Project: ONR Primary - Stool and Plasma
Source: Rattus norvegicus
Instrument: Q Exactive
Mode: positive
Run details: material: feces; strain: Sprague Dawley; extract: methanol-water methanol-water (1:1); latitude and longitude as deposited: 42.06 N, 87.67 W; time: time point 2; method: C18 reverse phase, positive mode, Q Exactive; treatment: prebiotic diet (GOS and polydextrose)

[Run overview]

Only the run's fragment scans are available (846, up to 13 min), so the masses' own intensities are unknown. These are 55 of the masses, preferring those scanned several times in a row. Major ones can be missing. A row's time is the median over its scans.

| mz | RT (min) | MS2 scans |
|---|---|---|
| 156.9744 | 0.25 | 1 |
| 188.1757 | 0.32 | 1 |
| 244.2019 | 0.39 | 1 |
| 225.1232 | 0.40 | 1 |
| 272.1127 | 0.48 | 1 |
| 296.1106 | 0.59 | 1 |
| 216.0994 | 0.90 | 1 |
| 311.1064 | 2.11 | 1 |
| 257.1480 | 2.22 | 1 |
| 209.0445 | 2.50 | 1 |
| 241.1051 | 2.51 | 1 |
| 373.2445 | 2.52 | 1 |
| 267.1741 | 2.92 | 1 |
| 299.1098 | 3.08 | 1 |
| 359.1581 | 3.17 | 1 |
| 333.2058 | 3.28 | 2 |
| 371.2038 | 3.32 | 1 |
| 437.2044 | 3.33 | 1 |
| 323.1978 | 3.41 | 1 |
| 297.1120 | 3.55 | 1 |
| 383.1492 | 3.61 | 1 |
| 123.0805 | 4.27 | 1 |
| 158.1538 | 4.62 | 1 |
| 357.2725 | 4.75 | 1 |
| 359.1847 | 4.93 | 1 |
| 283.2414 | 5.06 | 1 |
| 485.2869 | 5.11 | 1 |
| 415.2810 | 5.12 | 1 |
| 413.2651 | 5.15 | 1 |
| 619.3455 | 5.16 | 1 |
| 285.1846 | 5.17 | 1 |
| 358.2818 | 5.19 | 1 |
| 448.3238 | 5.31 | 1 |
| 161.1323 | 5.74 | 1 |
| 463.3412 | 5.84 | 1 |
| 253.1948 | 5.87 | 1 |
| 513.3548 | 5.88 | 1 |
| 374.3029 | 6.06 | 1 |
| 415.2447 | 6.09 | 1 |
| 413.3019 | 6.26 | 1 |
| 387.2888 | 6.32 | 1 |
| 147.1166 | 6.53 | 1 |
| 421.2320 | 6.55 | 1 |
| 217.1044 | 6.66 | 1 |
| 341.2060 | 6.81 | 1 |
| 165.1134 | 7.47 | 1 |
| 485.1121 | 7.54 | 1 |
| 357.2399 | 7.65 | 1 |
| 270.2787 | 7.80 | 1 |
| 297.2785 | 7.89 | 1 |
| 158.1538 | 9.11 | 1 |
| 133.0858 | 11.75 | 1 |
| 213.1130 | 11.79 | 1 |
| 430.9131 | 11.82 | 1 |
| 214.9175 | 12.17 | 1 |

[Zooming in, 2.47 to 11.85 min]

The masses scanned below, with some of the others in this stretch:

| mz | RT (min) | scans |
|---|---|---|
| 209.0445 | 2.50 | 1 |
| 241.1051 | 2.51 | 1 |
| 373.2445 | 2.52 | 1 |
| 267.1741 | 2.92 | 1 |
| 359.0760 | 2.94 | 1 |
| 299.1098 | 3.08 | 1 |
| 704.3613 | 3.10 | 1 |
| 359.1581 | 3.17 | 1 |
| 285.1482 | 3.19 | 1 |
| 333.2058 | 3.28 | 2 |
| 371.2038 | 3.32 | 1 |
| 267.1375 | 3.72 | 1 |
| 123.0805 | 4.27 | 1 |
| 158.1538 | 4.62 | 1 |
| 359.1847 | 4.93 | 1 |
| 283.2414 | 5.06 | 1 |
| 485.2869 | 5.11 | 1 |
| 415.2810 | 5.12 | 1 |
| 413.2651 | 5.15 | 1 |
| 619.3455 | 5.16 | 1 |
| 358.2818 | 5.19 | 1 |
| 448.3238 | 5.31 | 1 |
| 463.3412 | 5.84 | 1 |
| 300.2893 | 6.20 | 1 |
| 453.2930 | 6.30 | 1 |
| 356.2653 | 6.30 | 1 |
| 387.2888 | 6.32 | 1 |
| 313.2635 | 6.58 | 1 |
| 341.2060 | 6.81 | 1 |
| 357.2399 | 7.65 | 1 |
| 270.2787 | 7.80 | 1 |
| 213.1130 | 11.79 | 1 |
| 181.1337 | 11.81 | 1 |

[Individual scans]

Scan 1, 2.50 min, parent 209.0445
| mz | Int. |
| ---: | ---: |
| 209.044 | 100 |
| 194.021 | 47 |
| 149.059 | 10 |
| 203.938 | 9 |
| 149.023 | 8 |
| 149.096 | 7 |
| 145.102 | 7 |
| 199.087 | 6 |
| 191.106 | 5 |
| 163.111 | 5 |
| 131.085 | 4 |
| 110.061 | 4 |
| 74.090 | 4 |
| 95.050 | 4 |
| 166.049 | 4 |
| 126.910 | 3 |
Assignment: Ion formula probably C10H9O5+. Confidence 0.72.
Possible structures for C10H8O5 [M+H]+ (probability):
7,8-dihydroxy-4-methoxychromen-2-one, COc1cc(=O)oc2c(O)c(O)ccc12 0.13
Pisonin C, COc1c(O)cc2occc(=O)c2c1O 0.04
something else 0.83
Annotated peaks:
95.050 C6H7O+
149.023 C8H5O3+ (C2H4O2 lost)
194.021 C9H6O5+•
209.044 C10H9O5+ (precursor)

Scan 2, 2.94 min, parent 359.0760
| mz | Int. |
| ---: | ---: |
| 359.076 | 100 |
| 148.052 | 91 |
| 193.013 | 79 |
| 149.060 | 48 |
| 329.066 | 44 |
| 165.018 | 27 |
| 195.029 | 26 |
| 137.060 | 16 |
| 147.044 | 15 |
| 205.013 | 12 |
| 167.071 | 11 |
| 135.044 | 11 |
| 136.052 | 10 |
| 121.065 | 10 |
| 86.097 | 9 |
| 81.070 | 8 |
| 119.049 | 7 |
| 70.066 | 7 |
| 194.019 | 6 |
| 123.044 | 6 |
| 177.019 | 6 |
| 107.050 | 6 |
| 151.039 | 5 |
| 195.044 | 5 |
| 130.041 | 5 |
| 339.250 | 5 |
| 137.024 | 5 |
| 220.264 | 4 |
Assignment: C18H15O8+; most likely C18H14O8 as [M+H]+. No structure assigned. Confidence 1.00. Class: Coumarinolignans.
Possible structures for C18H14O8 [M+H]+ (probability):
O=c1ccc2cc3c(c(O)c2o1)OC(CO)C(c1ccc(O)c(O)c1)O3 (in silico) 0.06
O=c1ccc2cc(O)c3c(c2o1)OC(CO)C(c1ccc(O)c(O)c1)O3 (in silico) 0.06
something else 0.88
Annotated peaks:
81.070 C6H9+
107.050 C7H7O+
119.049 C8H7O+
121.065 C8H9O+
123.044 C7H7O2+
135.044 C8H7O2+
136.052 C8H8O2+•
137.024 C7H5O3+
137.060 C8H9O2+
147.044 C9H7O2+
148.052 C9H8O2+•
149.060 C9H9O2+
151.039 C8H7O3+
165.018 C8H5O4+
177.019 C9H5O4+
193.013 C9H5O5+
195.029 C9H7O5+
195.044 C13H7O2+
329.066 C17H13O7+ (CH2O lost)
359.076 C18H15O8+ (precursor)

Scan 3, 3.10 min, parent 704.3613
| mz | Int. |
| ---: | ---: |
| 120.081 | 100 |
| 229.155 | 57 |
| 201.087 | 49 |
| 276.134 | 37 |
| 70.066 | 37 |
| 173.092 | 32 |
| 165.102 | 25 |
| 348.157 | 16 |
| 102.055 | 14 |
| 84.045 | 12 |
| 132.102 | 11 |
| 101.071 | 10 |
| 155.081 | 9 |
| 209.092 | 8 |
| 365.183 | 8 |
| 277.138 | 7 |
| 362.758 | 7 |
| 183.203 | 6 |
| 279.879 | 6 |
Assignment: The ion is C33H50N7O10+. Confidence 0.96. Class: Polypeptides.
Annotated peaks:
70.066 C4H8N+
84.045 C4H6NO+
101.071 C4H9N2O+
102.055 C4H8NO2+
120.081 C8H10N+
132.102 C6H14NO2+
155.081 C7H11N2O2+
165.102 C9H13N2O+
173.092 C7H13N2O3+
201.087 C8H13N2O4+
209.092 C10H13N2O3+
229.155 C11H21N2O3+
276.134 C14H18N3O3+
365.183 C17H25N4O5+

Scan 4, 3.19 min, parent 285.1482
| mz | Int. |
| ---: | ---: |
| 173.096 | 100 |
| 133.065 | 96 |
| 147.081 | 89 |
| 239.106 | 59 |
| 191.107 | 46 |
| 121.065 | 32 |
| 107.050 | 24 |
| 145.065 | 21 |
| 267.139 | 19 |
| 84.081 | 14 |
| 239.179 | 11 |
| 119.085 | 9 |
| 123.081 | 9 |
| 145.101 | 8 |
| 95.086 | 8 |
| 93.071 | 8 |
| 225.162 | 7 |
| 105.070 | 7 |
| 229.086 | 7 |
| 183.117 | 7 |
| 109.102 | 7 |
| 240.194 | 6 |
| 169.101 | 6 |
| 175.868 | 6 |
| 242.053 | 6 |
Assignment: Level 4: C18H21O3+.
Annotated peaks:
93.071 C7H9+
95.086 C7H11+
105.070 C8H9+
107.050 C7H7O+
109.102 C8H13+
119.085 C9H11+
121.065 C8H9O+
123.081 C8H11O+
133.065 C9H9O+
145.065 C10H9O+
145.101 C11H13+
147.081 C10H11O+
169.101 C13H13+
173.096 C12H13O+
183.117 C14H15+
191.107 C12H15O2+ (C6H6O lost)
229.086 C14H13O3+ (C4H8 lost)
239.106 C16H15O2+ (C2H6O lost)
267.139 C18H19O2+ (H2O lost)

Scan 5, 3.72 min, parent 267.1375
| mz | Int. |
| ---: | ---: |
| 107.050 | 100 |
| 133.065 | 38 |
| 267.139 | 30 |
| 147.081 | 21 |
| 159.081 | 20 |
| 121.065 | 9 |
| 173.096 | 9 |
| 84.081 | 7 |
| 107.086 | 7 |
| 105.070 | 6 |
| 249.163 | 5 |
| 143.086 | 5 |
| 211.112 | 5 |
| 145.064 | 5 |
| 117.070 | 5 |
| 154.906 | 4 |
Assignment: Level 3: related to the [M+H-H2O]+ ion of Enterodiol, OCC(Cc1cccc(O)c1)C(CO)Cc1cccc(O)c1, with -H2O (-18.0106 Da). Ion formula C18H19O2+. The formula is firmer than the structure.
Annotated peaks:
105.070 C8H9+
107.050 C7H7O+
117.070 C9H9+
121.065 C8H9O+
133.065 C9H9O+
143.086 C11H11+
145.064 C10H9O+
147.081 C10H11O+
159.081 C11H11O+
173.096 C12H13O+ (C6H6O lost)
267.139 C18H19O2+ (precursor)

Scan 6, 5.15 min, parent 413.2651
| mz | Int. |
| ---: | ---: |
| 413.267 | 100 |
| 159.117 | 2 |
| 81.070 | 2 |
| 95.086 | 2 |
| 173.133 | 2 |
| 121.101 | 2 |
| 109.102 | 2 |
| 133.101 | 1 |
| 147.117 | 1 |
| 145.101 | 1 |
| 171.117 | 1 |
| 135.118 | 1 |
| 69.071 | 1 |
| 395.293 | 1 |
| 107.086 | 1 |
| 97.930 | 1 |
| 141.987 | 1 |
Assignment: C24H38NaO4+; most likely C24H38O4 as [M+Na]+. No structure assigned. Confidence 0.96.
Possible structures for C24H38O4 [M+Na]+ (probability):
3a,7k-chenodeoxy-cholic-acid, CC(CCC(=O)O)C1CCC2C3C(=O)CC4CC(O)CCC4(C)C3CCC12C 0.19
CC(CCC(=O)O)C1CCC2C3CC(=O)C4CC(O)CCC4(C)C3CCC12C 0.09
something else 0.72
Annotated peaks:
69.071 C5H9+
81.070 C6H9+
95.086 C7H11+
107.086 C8H11+
109.102 C8H13+
121.101 C9H13+
133.101 C10H13+
135.118 C10H15+
145.101 C11H13+
147.117 C11H15+
159.117 C12H15+
171.117 C13H15+
173.133 C13H17+
413.267 C24H38NaO4+ (precursor)

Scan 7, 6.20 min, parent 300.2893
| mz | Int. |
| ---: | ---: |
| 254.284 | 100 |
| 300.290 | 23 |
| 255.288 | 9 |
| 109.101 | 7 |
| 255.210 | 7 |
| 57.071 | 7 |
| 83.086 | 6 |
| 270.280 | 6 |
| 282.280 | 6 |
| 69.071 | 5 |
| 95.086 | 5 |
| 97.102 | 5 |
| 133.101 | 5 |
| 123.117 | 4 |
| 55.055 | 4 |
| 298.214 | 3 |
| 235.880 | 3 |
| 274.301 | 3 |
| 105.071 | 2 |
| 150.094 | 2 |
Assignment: C18H38NO2+; most likely C18H37NO2 as [M+H]+. No structure assigned. Confidence 0.85.
Possible structures for C18H37NO2 [M+H]+ (probability):
2-aminooctadecanoic acid, CCCCCCCCCCCCCCCCC(N)C(=O)O 0.06
3-dehydro-sphinganine, CCCCCCCCCCCCCCCC(=O)C(N)CO 0.05
something else 0.89
Annotated peaks:
57.071 C4H9+
69.071 C5H9+
83.086 C6H11+
95.086 C7H11+
97.102 C7H13+
109.101 C8H13+
123.117 C9H15+
133.101 C10H13+
254.284 C17H36N+ (CH2O2 lost)
270.280 C17H36NO+ (CH2O lost)
282.280 C18H36NO+ (H2O lost)
300.290 C18H38NO2+ (precursor)

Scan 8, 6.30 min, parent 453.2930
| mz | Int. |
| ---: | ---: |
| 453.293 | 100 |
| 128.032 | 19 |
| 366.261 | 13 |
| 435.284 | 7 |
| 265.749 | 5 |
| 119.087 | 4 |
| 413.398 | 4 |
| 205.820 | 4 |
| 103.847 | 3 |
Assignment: C22H42N2NaO6+; most likely C22H42N2O6 as [M+Na]+. No structure assigned. Confidence 0.94.
Possible structures for C22H42N2O6 [M+Na]+ (probability):
N-3-hydroxy-13-methyl-hexadecanoyl glycyl-serine, CC(C)CCCCCCCCCCCC(O)CC(=O)NCC(=O)NC(CO)C(=O)O 0.09
CCCCCCCCCCCCCCCC(=O)NC(CO)C(=O)NC(CO)C(=O)O (in silico) 0.04
something else 0.87
Annotated peaks:
128.032 C3H7NNaO3+
366.261 C19H37NNaO4+ (C3H5NO2 lost)
435.284 C22H40N2NaO5+ (H2O lost)
453.293 C22H42N2NaO6+ (precursor)

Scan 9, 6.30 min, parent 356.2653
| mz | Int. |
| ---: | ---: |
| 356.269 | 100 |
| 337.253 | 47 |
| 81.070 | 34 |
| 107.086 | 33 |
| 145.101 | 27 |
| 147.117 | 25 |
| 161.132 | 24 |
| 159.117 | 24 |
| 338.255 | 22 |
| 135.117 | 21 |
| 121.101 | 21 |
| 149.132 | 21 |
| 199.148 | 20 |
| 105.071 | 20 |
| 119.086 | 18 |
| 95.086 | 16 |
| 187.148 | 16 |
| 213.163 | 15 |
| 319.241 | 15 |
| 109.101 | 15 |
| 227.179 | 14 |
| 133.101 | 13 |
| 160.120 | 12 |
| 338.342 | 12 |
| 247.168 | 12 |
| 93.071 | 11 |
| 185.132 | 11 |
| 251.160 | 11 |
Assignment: Fragments with one fitting formula: 161.132 C12H17+, 149.132 C11H17+, 147.117 C11H15+, 135.117 C10H15+, 133.101 C10H13+, 121.101 C9H13+, 119.086 C9H11+, 109.101 C8H13+, 107.086 C8H11+, 93.071 C7H9+, 81.070 C6H9+. Formula: undetermined. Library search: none.

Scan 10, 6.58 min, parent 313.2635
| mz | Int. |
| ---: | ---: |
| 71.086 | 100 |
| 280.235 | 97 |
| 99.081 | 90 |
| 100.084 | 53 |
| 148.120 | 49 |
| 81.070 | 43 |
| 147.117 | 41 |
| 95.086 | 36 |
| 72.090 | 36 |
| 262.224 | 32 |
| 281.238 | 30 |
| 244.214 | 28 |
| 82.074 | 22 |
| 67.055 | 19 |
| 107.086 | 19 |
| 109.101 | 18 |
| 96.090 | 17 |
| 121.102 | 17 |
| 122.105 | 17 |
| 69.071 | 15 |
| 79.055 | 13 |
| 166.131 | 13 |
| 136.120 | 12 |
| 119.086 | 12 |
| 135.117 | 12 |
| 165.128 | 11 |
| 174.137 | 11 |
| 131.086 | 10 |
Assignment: Fragments with one fitting formula: 147.117 C11H15+, 135.117 C10H15+, 131.086 C10H11+, 121.102 C9H13+, 119.086 C9H11+, 109.101 C8H13+, 107.086 C8H11+, 99.081 C6H11O+, 81.070 C6H9+, 79.055 C6H7+. Formula: undetermined. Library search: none.

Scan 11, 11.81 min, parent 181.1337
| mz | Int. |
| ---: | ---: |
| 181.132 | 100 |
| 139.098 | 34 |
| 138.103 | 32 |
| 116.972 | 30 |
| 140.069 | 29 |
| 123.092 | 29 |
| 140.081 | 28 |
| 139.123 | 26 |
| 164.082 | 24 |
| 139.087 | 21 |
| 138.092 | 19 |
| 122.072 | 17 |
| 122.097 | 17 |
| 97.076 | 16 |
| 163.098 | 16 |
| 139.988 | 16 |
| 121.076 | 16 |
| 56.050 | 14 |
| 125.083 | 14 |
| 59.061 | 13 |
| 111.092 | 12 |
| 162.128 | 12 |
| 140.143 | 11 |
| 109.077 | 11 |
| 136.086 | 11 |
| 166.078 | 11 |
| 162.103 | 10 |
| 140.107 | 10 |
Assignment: Precursor loses C2H2O to 139.123, C3H6 to 139.087. Fragments with one fitting formula: 140.107 C8H14NO+, 139.123 C8H15N2+, 139.098 C6H11N4+, 139.087 C7H11N2O+, 138.103 C7H12N3+, 138.092 C8H12NO+, 125.083 C5H9N4+, 123.092 C7H11N2+, 122.097 C8H12N+, 122.072 C6H8N3+, 121.076 C7H9N2+, 111.092 C6H11N2+, 109.077 C6H9N2+, 97.076 C5H9N2+. Formula: undetermined. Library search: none.

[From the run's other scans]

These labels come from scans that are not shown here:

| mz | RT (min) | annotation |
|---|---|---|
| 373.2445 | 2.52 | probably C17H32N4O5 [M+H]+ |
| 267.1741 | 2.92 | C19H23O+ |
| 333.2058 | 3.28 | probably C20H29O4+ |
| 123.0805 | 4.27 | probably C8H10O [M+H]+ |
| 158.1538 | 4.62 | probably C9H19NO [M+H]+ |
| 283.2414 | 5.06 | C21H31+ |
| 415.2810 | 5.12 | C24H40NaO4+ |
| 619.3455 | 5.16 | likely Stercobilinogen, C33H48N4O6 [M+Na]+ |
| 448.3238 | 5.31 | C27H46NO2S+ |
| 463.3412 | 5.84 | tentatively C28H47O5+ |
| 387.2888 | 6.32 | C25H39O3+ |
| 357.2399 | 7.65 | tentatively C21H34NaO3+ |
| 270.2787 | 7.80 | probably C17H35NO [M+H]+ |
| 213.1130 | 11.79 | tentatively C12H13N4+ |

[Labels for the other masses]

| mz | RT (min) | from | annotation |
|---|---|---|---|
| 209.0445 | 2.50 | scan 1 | tentatively C10H9O5+ |
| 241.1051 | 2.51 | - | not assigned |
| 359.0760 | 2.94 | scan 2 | probably C18H14O8 [M+H]+ |
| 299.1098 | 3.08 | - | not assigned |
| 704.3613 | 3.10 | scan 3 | C33H50N7O10+ |
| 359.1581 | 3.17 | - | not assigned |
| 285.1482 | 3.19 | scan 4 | C18H21O3+ |
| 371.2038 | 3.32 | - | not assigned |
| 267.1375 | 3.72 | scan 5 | C18H19O2+ |
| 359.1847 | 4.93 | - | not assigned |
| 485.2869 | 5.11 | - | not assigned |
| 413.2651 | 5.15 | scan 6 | probably C24H38O4 [M+Na]+ |
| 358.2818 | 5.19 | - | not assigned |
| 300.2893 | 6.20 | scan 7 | probably C18H37NO2 [M+H]+ |
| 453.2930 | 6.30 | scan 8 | probably C22H42N2O6 [M+Na]+ |
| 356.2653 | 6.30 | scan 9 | not assigned |
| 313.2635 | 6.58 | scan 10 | not assigned |
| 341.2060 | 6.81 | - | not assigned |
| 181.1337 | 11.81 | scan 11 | not assigned |